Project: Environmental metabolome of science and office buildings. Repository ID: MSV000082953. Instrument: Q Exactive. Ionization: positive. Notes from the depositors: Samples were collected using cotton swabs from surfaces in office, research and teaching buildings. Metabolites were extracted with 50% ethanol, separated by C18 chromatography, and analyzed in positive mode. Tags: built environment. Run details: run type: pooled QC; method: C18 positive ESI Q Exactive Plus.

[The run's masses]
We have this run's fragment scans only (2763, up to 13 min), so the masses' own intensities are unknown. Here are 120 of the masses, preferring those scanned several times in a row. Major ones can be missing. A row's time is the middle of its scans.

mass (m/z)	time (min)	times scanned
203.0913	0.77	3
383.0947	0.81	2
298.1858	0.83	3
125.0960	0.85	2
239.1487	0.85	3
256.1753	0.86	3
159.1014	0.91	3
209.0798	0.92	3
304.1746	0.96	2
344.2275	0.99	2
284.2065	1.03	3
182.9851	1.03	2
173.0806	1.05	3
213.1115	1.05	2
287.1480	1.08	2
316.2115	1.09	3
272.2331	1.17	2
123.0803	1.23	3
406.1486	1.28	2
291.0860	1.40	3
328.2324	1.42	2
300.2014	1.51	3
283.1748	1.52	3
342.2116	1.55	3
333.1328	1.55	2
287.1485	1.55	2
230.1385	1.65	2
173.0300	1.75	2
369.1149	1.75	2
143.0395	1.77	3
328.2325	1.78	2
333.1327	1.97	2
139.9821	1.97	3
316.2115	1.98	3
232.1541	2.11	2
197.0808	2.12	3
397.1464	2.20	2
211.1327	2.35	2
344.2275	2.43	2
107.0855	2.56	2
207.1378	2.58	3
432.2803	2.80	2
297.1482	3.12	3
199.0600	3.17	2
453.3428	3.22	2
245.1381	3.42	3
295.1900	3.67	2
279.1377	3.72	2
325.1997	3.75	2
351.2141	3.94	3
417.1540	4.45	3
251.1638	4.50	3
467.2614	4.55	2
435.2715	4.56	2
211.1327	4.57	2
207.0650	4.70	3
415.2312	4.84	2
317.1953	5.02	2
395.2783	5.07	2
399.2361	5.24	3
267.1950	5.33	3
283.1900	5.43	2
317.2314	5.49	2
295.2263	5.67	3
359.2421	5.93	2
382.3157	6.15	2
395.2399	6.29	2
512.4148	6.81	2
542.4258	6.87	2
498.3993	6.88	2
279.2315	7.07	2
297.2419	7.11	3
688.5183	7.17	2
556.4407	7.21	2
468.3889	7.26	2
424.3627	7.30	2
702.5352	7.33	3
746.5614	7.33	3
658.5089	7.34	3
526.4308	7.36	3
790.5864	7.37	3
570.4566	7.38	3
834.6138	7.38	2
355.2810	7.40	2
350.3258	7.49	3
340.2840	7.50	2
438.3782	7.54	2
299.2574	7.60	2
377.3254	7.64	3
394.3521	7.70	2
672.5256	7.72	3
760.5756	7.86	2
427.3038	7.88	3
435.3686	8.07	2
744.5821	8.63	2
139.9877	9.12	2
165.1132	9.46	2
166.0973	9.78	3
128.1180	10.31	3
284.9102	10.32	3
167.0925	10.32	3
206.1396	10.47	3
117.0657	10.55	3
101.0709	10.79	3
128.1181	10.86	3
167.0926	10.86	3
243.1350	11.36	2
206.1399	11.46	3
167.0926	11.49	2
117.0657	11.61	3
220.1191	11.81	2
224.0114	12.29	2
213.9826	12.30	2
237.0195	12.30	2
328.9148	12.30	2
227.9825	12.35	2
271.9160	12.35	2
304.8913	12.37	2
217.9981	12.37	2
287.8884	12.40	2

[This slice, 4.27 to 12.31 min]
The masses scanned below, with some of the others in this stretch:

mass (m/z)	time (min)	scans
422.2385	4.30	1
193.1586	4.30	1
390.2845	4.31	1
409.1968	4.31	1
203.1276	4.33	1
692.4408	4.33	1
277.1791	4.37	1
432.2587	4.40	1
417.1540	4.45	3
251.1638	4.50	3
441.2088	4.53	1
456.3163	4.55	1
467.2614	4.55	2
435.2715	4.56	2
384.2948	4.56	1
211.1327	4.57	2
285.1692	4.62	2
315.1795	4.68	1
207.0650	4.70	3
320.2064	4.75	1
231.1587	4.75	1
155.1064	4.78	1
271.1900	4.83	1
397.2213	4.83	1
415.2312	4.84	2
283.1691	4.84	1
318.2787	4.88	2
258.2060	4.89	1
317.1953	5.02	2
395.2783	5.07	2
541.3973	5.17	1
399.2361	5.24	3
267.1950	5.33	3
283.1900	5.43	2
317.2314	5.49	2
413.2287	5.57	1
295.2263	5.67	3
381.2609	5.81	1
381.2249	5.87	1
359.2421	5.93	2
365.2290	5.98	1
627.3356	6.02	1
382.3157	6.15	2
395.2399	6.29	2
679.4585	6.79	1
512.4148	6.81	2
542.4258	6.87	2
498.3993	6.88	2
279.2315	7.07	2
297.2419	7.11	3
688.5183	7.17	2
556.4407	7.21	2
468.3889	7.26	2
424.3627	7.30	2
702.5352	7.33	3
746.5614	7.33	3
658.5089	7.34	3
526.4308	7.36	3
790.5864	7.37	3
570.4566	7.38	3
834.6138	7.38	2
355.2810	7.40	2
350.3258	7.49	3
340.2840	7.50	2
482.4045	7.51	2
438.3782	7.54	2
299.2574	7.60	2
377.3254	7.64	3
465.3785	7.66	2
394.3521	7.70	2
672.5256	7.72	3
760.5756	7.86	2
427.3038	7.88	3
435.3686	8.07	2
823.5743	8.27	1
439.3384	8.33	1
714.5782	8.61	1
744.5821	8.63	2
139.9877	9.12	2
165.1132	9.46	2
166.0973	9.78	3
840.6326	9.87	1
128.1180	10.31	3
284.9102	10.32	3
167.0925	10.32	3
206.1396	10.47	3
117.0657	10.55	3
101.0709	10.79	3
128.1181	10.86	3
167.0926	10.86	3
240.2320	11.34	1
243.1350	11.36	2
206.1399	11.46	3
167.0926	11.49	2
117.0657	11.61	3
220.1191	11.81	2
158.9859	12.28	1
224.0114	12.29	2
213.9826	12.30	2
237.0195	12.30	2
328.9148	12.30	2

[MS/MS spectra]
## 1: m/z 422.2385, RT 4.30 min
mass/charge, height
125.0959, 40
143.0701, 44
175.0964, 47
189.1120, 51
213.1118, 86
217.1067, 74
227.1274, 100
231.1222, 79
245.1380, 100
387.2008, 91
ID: Ion formula probably C19H36NO9+.
Peak assignments: 125.0959 C8H13O+; 143.0701 C7H11O3+; 175.0964 C8H15O4+; 189.1120 C9H17O4+; 213.1118 C11H17O4+; 217.1067 C10H17O5+; 227.1274 C12H19O4+; 231.1222 C11H19O5+; 245.1380 C12H21O5+; 387.2008 C19H31O8+ loss of H2O + NH3

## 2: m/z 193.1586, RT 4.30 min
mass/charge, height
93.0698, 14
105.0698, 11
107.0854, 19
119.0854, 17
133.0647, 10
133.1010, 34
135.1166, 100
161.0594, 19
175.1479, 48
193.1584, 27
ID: C13H21O+; most likely C13H20O as [M+H]+. No structure assigned. (p = 0.80).
Peak assignments: 93.0698 C7H9+; 105.0698 C8H9+ loss of C5H12O; 107.0854 C8H11+ loss of C5H10O; 119.0854 C9H11+ loss of C4H10O; 133.1010 C10H13+ loss of C3H8O; 135.1166 C10H15+ loss of C3H6O; 175.1479 C13H19+ loss of H2O; 193.1584 C13H21O+ (precursor)
Ranked candidates for C13H20O [M+H]+: Ionone, CC(=O)C=CC1C(C)=CCCC1(C)C 0.05; 1-(3-methyl-6-prop-1-en-2-ylcyclohex-2-en-1-yl)propan-2-one, C=C(C)C1CCC(C)=CC1CC(C)=O 0.05; pseudoionone, CC(=O)C=CC=C(C)CCC=C(C)C 0.04; something else 0.86

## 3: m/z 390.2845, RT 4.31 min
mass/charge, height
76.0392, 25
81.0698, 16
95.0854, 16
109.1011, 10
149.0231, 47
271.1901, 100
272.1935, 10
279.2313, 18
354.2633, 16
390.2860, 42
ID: C20H40NO6+; most likely C20H39NO6 as [M+H]+. No structure assigned. This scan alone may not settle the call. (p = 0.83).
Peak assignments: 76.0392 C2H6NO2+; 81.0698 C6H9+; 95.0854 C7H11+; 109.1011 C8H13+; 149.0231 C8H5O3+; 271.1901 C15H27O4+; 279.2313 C18H31O2+; 354.2633 C20H36NO4+ loss of 2 H2O; 390.2860 C20H40NO6+ (precursor)
Ranked candidates for C20H39NO6 [M+H]+: O=C(O)CNC(=O)CCCCCCCC(O)C(O)CCCCCCCCO (in silico) 0.10; something else 0.90

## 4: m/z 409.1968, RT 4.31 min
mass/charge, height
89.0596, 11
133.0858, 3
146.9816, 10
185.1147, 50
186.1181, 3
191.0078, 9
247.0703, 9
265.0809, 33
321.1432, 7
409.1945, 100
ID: Tentatively bis[2-(2-butoxyethoxy)ethyl] hydrogen phosphate, CCCCOCCOCCOP(=O)(O)OCCOCCOCCCC or a related isomer (C16H35O8P, [M+Na]+). (p = 0.50).
Peak assignments: 89.0596 C4H9O2+; 133.0858 C6H13O3+; 146.9816 C2H5NaO4P+; 185.1147 C8H18NaO3+; 191.0078 C4H9NaO5P+; 247.0703 C8H17NaO5P+; 265.0809 C8H19NaO6P+; 321.1432 C12H27NaO6P+ loss of C4H8O2; 409.1945 C16H35NaO8P+ (precursor)
Ranked candidates for C16H35O8P [M+Na]+: bis[2-(2-butoxyethoxy)ethyl] hydrogen phosphate, CCCCOCCOCCOP(=O)(O)OCCOCCOCCCC 0.38; bis(2-hexylperoxyethyl) hydrogen phosphate, CCCCCCOOCCOP(=O)(O)OCCOOCCCCCC 0.04; something else 0.58

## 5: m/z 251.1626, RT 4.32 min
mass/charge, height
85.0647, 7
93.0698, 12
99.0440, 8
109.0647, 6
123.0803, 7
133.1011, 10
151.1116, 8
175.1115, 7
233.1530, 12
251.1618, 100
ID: Mass differences fit H2O to 233.1530. Small ions: 151.1116 C10H15O+, 133.1011 C10H13+, 123.0803 C8H11O+, 109.0647 C7H9O+, 99.0440 C5H7O2+, 93.0698 C7H9+, 85.0647 C5H9O+.

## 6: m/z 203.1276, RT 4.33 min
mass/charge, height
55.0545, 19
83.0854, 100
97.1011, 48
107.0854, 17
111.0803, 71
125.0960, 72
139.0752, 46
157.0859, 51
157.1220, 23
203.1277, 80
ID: Ion formula C10H19O4+; adduct and structure open. (p = 1.00).
Peak assignments: 55.0545 C4H7+; 83.0854 C6H11+; 97.1011 C7H13+; 107.0854 C8H11+; 111.0803 C7H11O+ loss of C3H8O3; 125.0960 C8H13O+ loss of C2H6O3; 139.0752 C8H11O2+; 157.0859 C8H13O3+ loss of C2H6O; 157.1220 C9H17O2+ loss of CH2O2; 203.1277 C10H19O4+ (precursor)

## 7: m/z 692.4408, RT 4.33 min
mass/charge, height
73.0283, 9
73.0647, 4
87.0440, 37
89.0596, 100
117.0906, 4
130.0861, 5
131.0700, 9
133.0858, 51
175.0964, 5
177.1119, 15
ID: C31H66NO15+; most likely C31H62O15 as [M+NH4]+. No structure assigned. (p = 0.96).
Peak assignments: 73.0283 C3H5O2+; 73.0647 C4H9O+; 87.0440 C4H7O2+; 89.0596 C4H9O2+; 117.0906 C6H13O2+; 131.0700 C6H11O3+; 133.0858 C6H13O3+; 175.0964 C8H15O4+; 177.1119 C8H17O4+
Ranked candidates for C31H62O15 [M+NH4]+: C=CCOCCOCCOCCOCCOCCOCCOCCOCCOCCOCCOCCOCCOCCOCCO 0.26; CC(C)(C)OC(=O)CCOCCOCCOCCOCCOCCOCCOCCOCCOCCOCCOCCOCCO 0.20; COC(=O)CCOCCOCCOCCOCCOCCOCCOCCOCCOCCOCCOCCOCCOC(C)C 0.05; something else 0.49

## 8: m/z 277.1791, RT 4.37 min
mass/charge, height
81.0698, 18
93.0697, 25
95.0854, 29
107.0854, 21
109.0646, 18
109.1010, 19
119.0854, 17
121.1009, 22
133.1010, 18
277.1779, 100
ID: Ion formula C17H25O3+; adduct and structure open. (p = 0.99).
Peak assignments: 81.0698 C6H9+; 93.0697 C7H9+; 95.0854 C7H11+; 107.0854 C8H11+; 109.0646 C7H9O+; 109.1010 C8H13+; 119.0854 C9H11+; 121.1009 C9H13+; 133.1010 C10H13+; 277.1779 C17H25O3+ (precursor)

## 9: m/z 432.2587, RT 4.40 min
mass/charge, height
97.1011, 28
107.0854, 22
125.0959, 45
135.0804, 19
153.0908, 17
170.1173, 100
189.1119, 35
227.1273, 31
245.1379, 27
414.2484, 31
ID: Ion formula C21H38NO8+; adduct and structure open. (p = 0.93).
Peak assignments: 97.1011 C7H13+; 107.0854 C8H11+; 125.0959 C8H13O+; 135.0804 C9H11O+; 153.0908 C9H13O2+; 170.1173 C9H16NO2+; 189.1119 C9H17O4+; 227.1273 C12H19O4+; 245.1379 C12H21O5+; 414.2484 C21H36NO7+ loss of H2O

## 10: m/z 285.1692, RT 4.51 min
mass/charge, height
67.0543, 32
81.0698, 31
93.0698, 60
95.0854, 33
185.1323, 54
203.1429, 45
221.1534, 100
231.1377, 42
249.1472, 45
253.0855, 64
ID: C15H25O5+; most likely C15H24O5 as [M+H]+. No structure assigned. (p = 0.94).
Peak assignments: 67.0543 C5H7+; 81.0698 C6H9+; 93.0698 C7H9+; 95.0854 C7H11+; 185.1323 C14H17+; 203.1429 C14H19O+; 221.1534 C14H21O2+ loss of CH2O2 + H2O; 231.1377 C15H19O2+ loss of 3 H2O; 249.1472 C15H21O3+ loss of 2 H2O

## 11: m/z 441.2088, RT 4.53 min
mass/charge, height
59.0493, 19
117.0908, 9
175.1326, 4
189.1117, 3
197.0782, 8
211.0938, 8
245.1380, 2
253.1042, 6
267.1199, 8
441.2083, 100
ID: C20H34NaO9+; most likely C20H34O9 as [M+Na]+. No structure assigned. (p = 0.95).
Peak assignments: 59.0493 C3H7O+; 117.0908 C6H13O2+; 175.1326 C9H19O3+; 189.1117 C9H17O4+; 197.0782 C8H14NaO4+; 211.0938 C9H16NaO4+; 245.1380 C12H21O5+; 253.1042 C11H18NaO5+; 267.1199 C12H20NaO5+; 441.2083 C20H34NaO9+ (precursor)

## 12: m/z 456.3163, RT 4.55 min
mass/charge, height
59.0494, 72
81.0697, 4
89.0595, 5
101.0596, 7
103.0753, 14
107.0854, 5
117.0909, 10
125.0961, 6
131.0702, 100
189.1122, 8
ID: C21H46NO9+; most likely C21H42O9 as [M+NH4]+. No structure assigned. (p = 0.94).
Peak assignments: 59.0494 C3H7O+; 81.0697 C6H9+; 89.0595 C4H9O2+; 101.0596 C5H9O2+; 103.0753 C5H11O2+; 107.0854 C8H11+; 117.0909 C6H13O2+; 125.0961 C8H13O+; 131.0702 C6H11O3+; 189.1122 C9H17O4+
Ranked candidates for C21H42O9 [M+NH4]+: CC(O)COC(C)COC(C)COC(C)COC(C)COC(C)COC(C)C(=O)O (in silico) 0.15; CC(O)COC(C)COC(C)COC(C)COC(C)COC(C)COCCC(=O)O 0.05; something else 0.80

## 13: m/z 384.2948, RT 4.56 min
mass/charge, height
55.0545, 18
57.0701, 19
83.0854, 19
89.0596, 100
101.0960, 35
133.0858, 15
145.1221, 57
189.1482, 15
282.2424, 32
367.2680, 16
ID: Ion formula C18H42NO7+; adduct and structure open. (p = 0.96). Likely class: Organooxygen compounds.
Peak assignments: 55.0545 C4H7+; 57.0701 C4H9+; 83.0854 C6H11+; 89.0596 C4H9O2+; 101.0960 C6H13O+; 133.0858 C6H13O3+; 145.1221 C8H17O2+; 189.1482 C10H21O3+; 282.2424 C17H32NO2+; 367.2680 C18H39O7+ loss of NH3

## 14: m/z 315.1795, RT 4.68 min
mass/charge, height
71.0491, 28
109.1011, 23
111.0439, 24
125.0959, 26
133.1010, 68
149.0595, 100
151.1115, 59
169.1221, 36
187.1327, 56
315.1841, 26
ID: Ion formula probably C16H27O6+. (p = 0.77).
Peak assignments: 71.0491 C4H7O+; 109.1011 C8H13+; 111.0439 C6H7O2+; 125.0959 C8H13O+; 133.1010 C10H13+; 149.0595 C9H9O2+; 151.1115 C10H15O+; 169.1221 C10H17O2+; 187.1327 C10H19O3+

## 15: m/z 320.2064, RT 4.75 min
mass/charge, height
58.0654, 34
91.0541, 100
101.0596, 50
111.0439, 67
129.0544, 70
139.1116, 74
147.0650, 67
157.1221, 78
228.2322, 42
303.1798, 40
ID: Ion formula C15H30NO6+; adduct and structure open. (p = 1.00).
Peak assignments: 91.0541 C7H7+; 101.0596 C5H9O2+; 111.0439 C6H7O2+; 129.0544 C6H9O3+; 139.1116 C9H15O+; 147.0650 C6H11O4+; 157.1221 C9H17O2+; 303.1798 C15H27O6+ loss of NH3

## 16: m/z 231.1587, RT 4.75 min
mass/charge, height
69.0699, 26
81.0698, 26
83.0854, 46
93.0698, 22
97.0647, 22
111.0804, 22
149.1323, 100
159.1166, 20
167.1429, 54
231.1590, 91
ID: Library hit: Dodecanedioic acid; C12H22O4; [M+H]+; O=C(O)CCCCCCCCCCC(=O)O. Lipid shorthand: FA 12:1;O2. Branching and double-bond position are not determined by this spectrum. (Fatty Acyls).
Peak assignments: 69.0699 C5H9+; 81.0698 C6H9+; 83.0854 C6H11+; 93.0698 C7H9+; 97.0647 C6H9O+; 111.0804 C7H11O+; 149.1323 C11H17+; 159.1166 C12H15+; 167.1429 C11H19O+ loss of CH2O2 + H2O; 231.1590 C12H23O4+ (precursor)

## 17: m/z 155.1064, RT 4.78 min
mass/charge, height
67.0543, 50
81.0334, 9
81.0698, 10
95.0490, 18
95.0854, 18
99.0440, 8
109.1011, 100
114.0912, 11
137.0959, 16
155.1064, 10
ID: Ion formula C9H15O2+; adduct and structure open. (p = 1.00).
Peak assignments: 67.0543 C5H7+ loss of C4H8O2; 81.0334 C5H5O+ loss of C4H10O; 81.0698 C6H9+ loss of C3H6O2; 95.0490 C6H7O+ loss of C3H8O; 95.0854 C7H11+ loss of C2H4O2; 99.0440 C5H7O2+ loss of C4H8; 109.1011 C8H13+ loss of CH2O2; 137.0959 C9H13O+ loss of H2O; 155.1064 C9H15O2+ (precursor)

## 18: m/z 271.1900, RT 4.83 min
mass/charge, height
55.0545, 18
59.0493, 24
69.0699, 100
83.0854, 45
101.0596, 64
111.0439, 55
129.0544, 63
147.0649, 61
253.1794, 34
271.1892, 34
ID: Ion formula C15H27O4+; adduct and structure open. (p = 0.99).
Peak assignments: 55.0545 C4H7+; 59.0493 C3H7O+; 69.0699 C5H9+; 83.0854 C6H11+; 101.0596 C5H9O2+; 111.0439 C6H7O2+; 129.0544 C6H9O3+; 147.0649 C6H11O4+; 253.1794 C15H25O3+ loss of H2O; 271.1892 C15H27O4+ (precursor)
Ranked candidates for C15H26O4 [M+H]+: 6-[(Z)-non-3-enoxy]-6-oxohexanoic acid, CCCCCC=CCCOC(=O)CCCCC(=O)O 0.23; 1,8-dioxacycloheptadecane-2,7-dione, O=C1CCCCC(=O)OCCCCCCCCCO1 0.07; something else 0.70

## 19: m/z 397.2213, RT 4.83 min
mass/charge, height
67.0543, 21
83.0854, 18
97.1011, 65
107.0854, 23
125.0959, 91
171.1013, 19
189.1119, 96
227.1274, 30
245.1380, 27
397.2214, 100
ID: Ion formula probably C21H33O7+. Another ion of the same compound would help confirm this. (p = 0.74).
Peak assignments: 67.0543 C5H7+; 83.0854 C6H11+; 97.1011 C7H13+; 107.0854 C8H11+; 125.0959 C8H13O+; 171.1013 C9H15O3+; 189.1119 C9H17O4+; 227.1274 C12H19O4+; 245.1380 C12H21O5+; 397.2214 C21H33O7+ (precursor)

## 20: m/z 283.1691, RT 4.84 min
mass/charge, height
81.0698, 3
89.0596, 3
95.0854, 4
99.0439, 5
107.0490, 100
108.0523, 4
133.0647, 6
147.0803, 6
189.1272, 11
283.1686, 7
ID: Ion formula C19H23O2+; adduct and structure open. (p = 1.00).
Peak assignments: 99.0439 C5H7O2+; 107.0490 C7H7O+; 133.0647 C9H9O+; 147.0803 C10H11O+; 189.1272 C13H17O+ loss of C6H6O; 283.1686 C19H23O2+ (precursor)
Ranked candidates for C19H24O3 [M+H-H2O]+: Centrolobol, Oc1ccc(CCCCC(O)CCc2ccc(O)cc2)cc1 0.10; something else 0.90

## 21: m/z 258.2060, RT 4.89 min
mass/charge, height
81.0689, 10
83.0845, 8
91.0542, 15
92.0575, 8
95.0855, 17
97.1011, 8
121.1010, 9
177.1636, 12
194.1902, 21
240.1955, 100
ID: C14H28NO3+; most likely C14H27NO3 as [M+H]+. No structure assigned. (p = 0.97). Likely class: Fatty Acyls.
Peak assignments: 81.0689 C6H9+; 83.0845 C6H11+; 91.0542 C7H7+; 95.0855 C7H11+; 97.1011 C7H13+; 121.1010 C9H13+; 177.1636 C13H21+; 194.1902 C13H24N+ loss of CH2O2 + H2O; 240.1955 C14H26NO2+ loss of H2O
Ranked candidates for C14H27NO3 [M+H]+: 14-amino-14-oxotetradecanoic acid, NC(=O)CCCCCCCCCCCCC(=O)O (in silico) 0.16; something else 0.84

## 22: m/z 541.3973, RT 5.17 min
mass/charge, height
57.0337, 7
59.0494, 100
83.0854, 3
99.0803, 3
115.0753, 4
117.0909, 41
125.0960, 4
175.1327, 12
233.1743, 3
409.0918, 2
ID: Small ions: 117.0909 C6H13O2+, 59.0494 C3H7O+, 57.0337 C3H5O+. Formula candidates: C33H53N2O4+, score 0.12.

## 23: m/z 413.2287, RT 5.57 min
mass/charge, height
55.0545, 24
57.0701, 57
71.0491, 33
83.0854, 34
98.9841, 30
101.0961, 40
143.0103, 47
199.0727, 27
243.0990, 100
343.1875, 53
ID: Ion formula probably C18H38O8P+. (p = 0.63).
Peak assignments: 55.0545 C4H7+; 57.0701 C4H9+; 71.0491 C4H7O+; 83.0854 C6H11+; 98.9841 H4O4P+; 101.0961 C6H13O+; 143.0103 C2H8O5P+; 199.0727 C6H16O5P+; 243.0990 C8H20O6P+; 343.1875 C14H32O7P+ loss of C4H6O

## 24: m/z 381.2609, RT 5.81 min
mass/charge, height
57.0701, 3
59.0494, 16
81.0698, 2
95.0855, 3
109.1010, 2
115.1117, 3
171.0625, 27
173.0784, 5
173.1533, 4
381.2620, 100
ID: C20H38NaO5+; most likely C20H38O5 as [M+Na]+. No structure assigned. (p = 0.80).
Peak assignments: 57.0701 C4H9+; 59.0494 C3H7O+; 81.0698 C6H9+; 95.0855 C7H11+; 109.1010 C8H13+; 115.1117 C7H15O+; 171.0625 C6H12NaO4+; 173.0784 C6H14NaO4+; 173.1533 C10H21O2+; 381.2620 C20H38NaO5+ (precursor)

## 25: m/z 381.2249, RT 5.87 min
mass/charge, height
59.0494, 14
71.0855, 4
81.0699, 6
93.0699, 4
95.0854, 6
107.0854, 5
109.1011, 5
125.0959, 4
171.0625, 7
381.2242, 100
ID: Ion formula probably C19H34NaO6+. (p = 0.56).
Peak assignments: 59.0494 C3H7O+; 71.0855 C5H11+; 81.0699 C6H9+; 93.0699 C7H9+; 95.0854 C7H11+; 107.0854 C8H11+; 109.1011 C8H13+; 125.0959 C8H13O+; 171.0625 C6H12NaO4+; 381.2242 C19H34NaO6+ (precursor)

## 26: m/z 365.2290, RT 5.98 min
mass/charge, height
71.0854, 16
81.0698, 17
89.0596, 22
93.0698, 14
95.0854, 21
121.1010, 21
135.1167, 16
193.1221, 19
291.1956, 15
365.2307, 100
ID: Ion formula probably C19H34NaO5+. Another ion of the same compound would help confirm this. (p = 0.52).
Peak assignments: 71.0854 C5H11+; 81.0698 C6H9+; 93.0698 C7H9+; 95.0854 C7H11+; 121.1010 C9H13+; 135.1167 C10H15+; 193.1221 C12H17O2+; 291.1956 C18H27O3+; 365.2307 C19H34NaO5+ (precursor)

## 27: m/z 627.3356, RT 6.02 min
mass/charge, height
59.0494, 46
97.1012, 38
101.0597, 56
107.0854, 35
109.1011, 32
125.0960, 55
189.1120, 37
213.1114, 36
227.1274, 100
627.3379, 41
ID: Small ions: 125.0960 C8H13O+, 109.1011 C8H13+, 107.0854 C8H11+, 101.0597 C5H9O2+, 97.1012 C7H13+, 59.0494 C3H7O+.

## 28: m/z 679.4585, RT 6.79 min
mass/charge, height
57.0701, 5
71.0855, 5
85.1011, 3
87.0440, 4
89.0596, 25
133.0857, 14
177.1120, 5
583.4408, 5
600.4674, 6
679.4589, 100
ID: C33H68NaO12+; most likely C33H68O12 as [M+Na]+. No structure assigned. (p = 0.90). Likely class: Organooxygen compounds. Another ion of the same compound would help confirm this.
Peak assignments: 57.0701 C4H9+; 71.0855 C5H11+; 85.1011 C6H13+; 87.0440 C4H7O2+; 89.0596 C4H9O2+; 133.0857 C6H13O3+; 177.1120 C8H17O4+; 583.4408 C30H63O10+ loss of C3H5NaO2; 679.4589 C33H68NaO12+ (precursor)

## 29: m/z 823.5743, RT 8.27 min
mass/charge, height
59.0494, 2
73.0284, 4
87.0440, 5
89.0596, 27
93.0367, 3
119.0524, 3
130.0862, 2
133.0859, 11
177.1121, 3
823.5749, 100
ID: Tentatively CCCCCCCCCCCCCCCOCCOCCOCCOCCOCCOCCOCCOCCOCCOCCOCCOCCOCCO or a related isomer (C41H84O14, [M+Na]+). Another ion of the same compound would help confirm this. (p = 0.53).
Peak assignments: 59.0494 C3H7O+; 73.0284 C3H5O2+; 87.0440 C4H7O2+; 89.0596 C4H9O2+; 133.0859 C6H13O3+; 177.1121 C8H17O4+; 823.5749 C41H84NaO14+ (precursor)

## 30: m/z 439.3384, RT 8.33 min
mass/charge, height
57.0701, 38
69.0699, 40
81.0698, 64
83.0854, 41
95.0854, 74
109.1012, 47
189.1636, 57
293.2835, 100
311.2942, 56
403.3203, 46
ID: Small ions: 109.1012 C8H13+, 95.0854 C7H11+, 83.0854 C6H11+, 81.0698 C6H9+, 69.0699 C5H9+, 57.0701 C4H9+.

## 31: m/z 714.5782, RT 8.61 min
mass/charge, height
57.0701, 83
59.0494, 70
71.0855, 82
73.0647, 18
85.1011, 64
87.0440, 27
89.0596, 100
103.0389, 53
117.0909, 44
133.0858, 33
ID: Small ions: 133.0858 C6H13O3+, 117.0909 C6H13O2+, 103.0389 C4H7O3+, 89.0596 C4H9O2+, 87.0440 C4H7O2+, 85.1011 C6H13+, 73.0647 C4H9O+, 71.0855 C5H11+, 59.0494 C3H7O+, 57.0701 C4H9+. Possible markers: 133.0858 (polyethylene glycol unit), 89.0596 (polyethylene glycol unit).

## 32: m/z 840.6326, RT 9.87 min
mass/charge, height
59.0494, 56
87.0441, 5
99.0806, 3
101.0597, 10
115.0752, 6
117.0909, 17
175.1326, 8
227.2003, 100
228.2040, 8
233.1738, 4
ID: Small ions: 117.0909 C6H13O2+, 115.0752 C6H11O2+, 101.0597 C5H9O2+, 87.0441 C4H7O2+, 59.0494 C3H7O+.

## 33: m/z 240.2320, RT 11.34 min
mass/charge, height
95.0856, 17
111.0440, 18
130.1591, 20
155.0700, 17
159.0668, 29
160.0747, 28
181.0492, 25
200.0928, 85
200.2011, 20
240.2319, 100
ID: Ion formula probably C15H30NO+.

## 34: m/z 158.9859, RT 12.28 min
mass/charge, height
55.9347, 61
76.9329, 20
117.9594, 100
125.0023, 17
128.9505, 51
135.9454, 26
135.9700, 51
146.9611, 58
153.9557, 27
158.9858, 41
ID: Reads as inorganic or metal-containing ion. (p = 0.80)

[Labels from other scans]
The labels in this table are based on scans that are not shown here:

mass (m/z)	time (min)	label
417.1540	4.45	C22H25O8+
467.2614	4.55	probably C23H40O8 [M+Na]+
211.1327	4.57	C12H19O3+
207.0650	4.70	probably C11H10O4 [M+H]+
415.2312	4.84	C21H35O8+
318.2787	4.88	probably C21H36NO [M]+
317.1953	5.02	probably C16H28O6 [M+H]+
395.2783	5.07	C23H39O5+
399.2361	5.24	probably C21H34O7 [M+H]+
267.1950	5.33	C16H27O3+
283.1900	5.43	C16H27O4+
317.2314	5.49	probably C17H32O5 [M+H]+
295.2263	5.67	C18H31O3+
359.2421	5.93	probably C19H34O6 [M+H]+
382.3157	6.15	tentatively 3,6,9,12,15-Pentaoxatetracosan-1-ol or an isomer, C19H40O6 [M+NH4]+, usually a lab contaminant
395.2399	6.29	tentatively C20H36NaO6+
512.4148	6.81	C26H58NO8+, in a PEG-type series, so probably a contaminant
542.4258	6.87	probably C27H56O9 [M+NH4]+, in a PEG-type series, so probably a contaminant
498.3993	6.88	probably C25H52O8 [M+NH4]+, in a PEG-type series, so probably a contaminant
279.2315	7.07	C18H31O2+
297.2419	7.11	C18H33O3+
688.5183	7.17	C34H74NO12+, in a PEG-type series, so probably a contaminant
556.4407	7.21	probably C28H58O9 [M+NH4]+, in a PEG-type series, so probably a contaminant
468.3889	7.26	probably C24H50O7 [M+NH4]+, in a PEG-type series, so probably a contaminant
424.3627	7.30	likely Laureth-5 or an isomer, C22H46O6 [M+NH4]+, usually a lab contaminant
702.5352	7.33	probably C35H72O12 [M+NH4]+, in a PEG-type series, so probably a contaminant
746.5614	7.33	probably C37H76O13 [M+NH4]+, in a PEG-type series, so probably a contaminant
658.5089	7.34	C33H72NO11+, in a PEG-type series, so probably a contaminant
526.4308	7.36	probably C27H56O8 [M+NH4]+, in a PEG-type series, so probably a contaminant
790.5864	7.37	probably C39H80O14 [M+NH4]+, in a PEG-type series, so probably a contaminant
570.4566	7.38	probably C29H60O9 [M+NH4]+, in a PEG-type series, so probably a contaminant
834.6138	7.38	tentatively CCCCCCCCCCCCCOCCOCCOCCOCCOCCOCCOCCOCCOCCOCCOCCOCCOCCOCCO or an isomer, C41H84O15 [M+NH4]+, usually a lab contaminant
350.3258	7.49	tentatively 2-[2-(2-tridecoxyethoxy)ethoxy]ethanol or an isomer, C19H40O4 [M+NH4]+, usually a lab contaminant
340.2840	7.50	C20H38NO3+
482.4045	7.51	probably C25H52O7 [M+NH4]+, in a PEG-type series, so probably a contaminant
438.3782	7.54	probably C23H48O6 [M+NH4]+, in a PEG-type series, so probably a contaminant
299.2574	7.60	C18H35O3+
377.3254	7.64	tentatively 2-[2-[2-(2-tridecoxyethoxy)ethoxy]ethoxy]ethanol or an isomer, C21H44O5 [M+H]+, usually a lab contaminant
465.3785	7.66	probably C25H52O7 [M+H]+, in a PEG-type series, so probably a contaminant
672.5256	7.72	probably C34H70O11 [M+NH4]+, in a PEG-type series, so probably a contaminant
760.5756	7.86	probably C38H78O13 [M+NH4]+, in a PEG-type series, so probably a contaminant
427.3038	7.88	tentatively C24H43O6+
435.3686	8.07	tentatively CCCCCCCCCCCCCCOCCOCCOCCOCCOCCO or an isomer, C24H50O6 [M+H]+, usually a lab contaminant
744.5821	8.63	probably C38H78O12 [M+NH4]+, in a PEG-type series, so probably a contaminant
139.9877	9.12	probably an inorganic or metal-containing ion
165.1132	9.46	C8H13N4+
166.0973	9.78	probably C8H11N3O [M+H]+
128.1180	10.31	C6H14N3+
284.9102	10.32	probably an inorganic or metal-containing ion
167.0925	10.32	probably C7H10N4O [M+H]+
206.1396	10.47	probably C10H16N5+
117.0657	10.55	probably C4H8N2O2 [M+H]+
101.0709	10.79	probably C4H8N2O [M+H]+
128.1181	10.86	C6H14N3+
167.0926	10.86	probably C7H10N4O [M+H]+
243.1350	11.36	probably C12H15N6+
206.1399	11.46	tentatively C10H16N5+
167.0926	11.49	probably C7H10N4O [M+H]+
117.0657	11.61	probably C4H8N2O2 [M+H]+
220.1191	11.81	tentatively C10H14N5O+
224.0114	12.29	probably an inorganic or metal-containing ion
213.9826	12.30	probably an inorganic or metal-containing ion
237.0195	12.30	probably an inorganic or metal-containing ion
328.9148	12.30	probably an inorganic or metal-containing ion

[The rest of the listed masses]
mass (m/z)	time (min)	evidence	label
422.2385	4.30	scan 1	tentatively C19H36NO9+
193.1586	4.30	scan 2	probably C13H20O [M+H]+
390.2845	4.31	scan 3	probably C20H39NO6 [M+H]+
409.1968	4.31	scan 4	tentatively bis[2-(2-butoxyethoxy)ethyl] hydrogen phosphate or an isomer, C16H35O8P [M+Na]+, usually a lab contaminant
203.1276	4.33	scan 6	C10H19O4+
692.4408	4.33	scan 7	probably C31H62O15 [M+NH4]+
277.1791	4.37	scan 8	C17H25O3+
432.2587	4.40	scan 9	C21H38NO8+
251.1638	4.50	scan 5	no label
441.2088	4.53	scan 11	probably C20H34O9 [M+Na]+
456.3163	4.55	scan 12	probably C21H42O9 [M+NH4]+
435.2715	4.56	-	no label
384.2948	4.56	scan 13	C18H42NO7+
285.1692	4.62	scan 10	probably C15H24O5 [M+H]+
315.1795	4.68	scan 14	tentatively C16H27O6+
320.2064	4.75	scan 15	C15H30NO6+
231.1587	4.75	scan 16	putatively Dodecanedioic acid or an isomer, C12H22O4 [M+H]+
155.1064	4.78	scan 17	C9H15O2+
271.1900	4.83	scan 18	C15H27O4+
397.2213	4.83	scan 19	tentatively C21H33O7+
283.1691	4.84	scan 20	C19H23O2+
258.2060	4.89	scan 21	probably C14H27NO3 [M+H]+
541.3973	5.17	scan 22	no label
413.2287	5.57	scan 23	tentatively C18H38O8P+
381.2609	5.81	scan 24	probably C20H38O5 [M+Na]+
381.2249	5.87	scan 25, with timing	probably [M+Na]+ of the molecule that gives 359.2421 (C19H34O6)
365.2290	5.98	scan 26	tentatively C19H34NaO5+
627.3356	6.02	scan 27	no label
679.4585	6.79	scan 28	probably C33H68O12 [M+Na]+
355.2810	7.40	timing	probably [M+Na]+ of the molecule that gives 350.3258 (tentatively 2-[2-(2-tridecoxyethoxy)ethoxy]ethanol or an isomer), usually a lab contaminant
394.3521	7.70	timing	probably [M+NH4]+ of the molecule that gives 377.3254 (C21H44O5), usually a lab contaminant
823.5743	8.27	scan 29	tentatively CCCCCCCCCCCCCCCOCCOCCOCCOCCOCCOCCOCCOCCOCCOCCOCCOCCOCCO or an isomer, C41H84O14 [M+Na]+, usually a lab contaminant
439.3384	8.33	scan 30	no label
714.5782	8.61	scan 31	no label
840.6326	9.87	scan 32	no label
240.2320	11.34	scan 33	tentatively C15H30NO+
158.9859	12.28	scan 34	probably an inorganic or metal-containing ion

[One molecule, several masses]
- At 5.93 min, 2 masses probably come from one molecule, C19H34O6: 359.2421 [M+H]+ and 381.2249 [M+Na]+.
- At 7.49 min, 2 masses probably come from one molecule, tentatively 2-[2-(2-tridecoxyethoxy)ethoxy]ethanol or an isomer (C19H40O4), usually a lab contaminant: 350.3258 [M+NH4]+ and 355.2810 [M+Na]+.
- At 7.64 min, 2 masses probably come from one molecule, tentatively 2-[2-[2-(2-tridecoxyethoxy)ethoxy]ethoxy]ethanol or an isomer (C21H44O5), usually a lab contaminant: 377.3254 [M+H]+ and 394.3521 [M+NH4]+.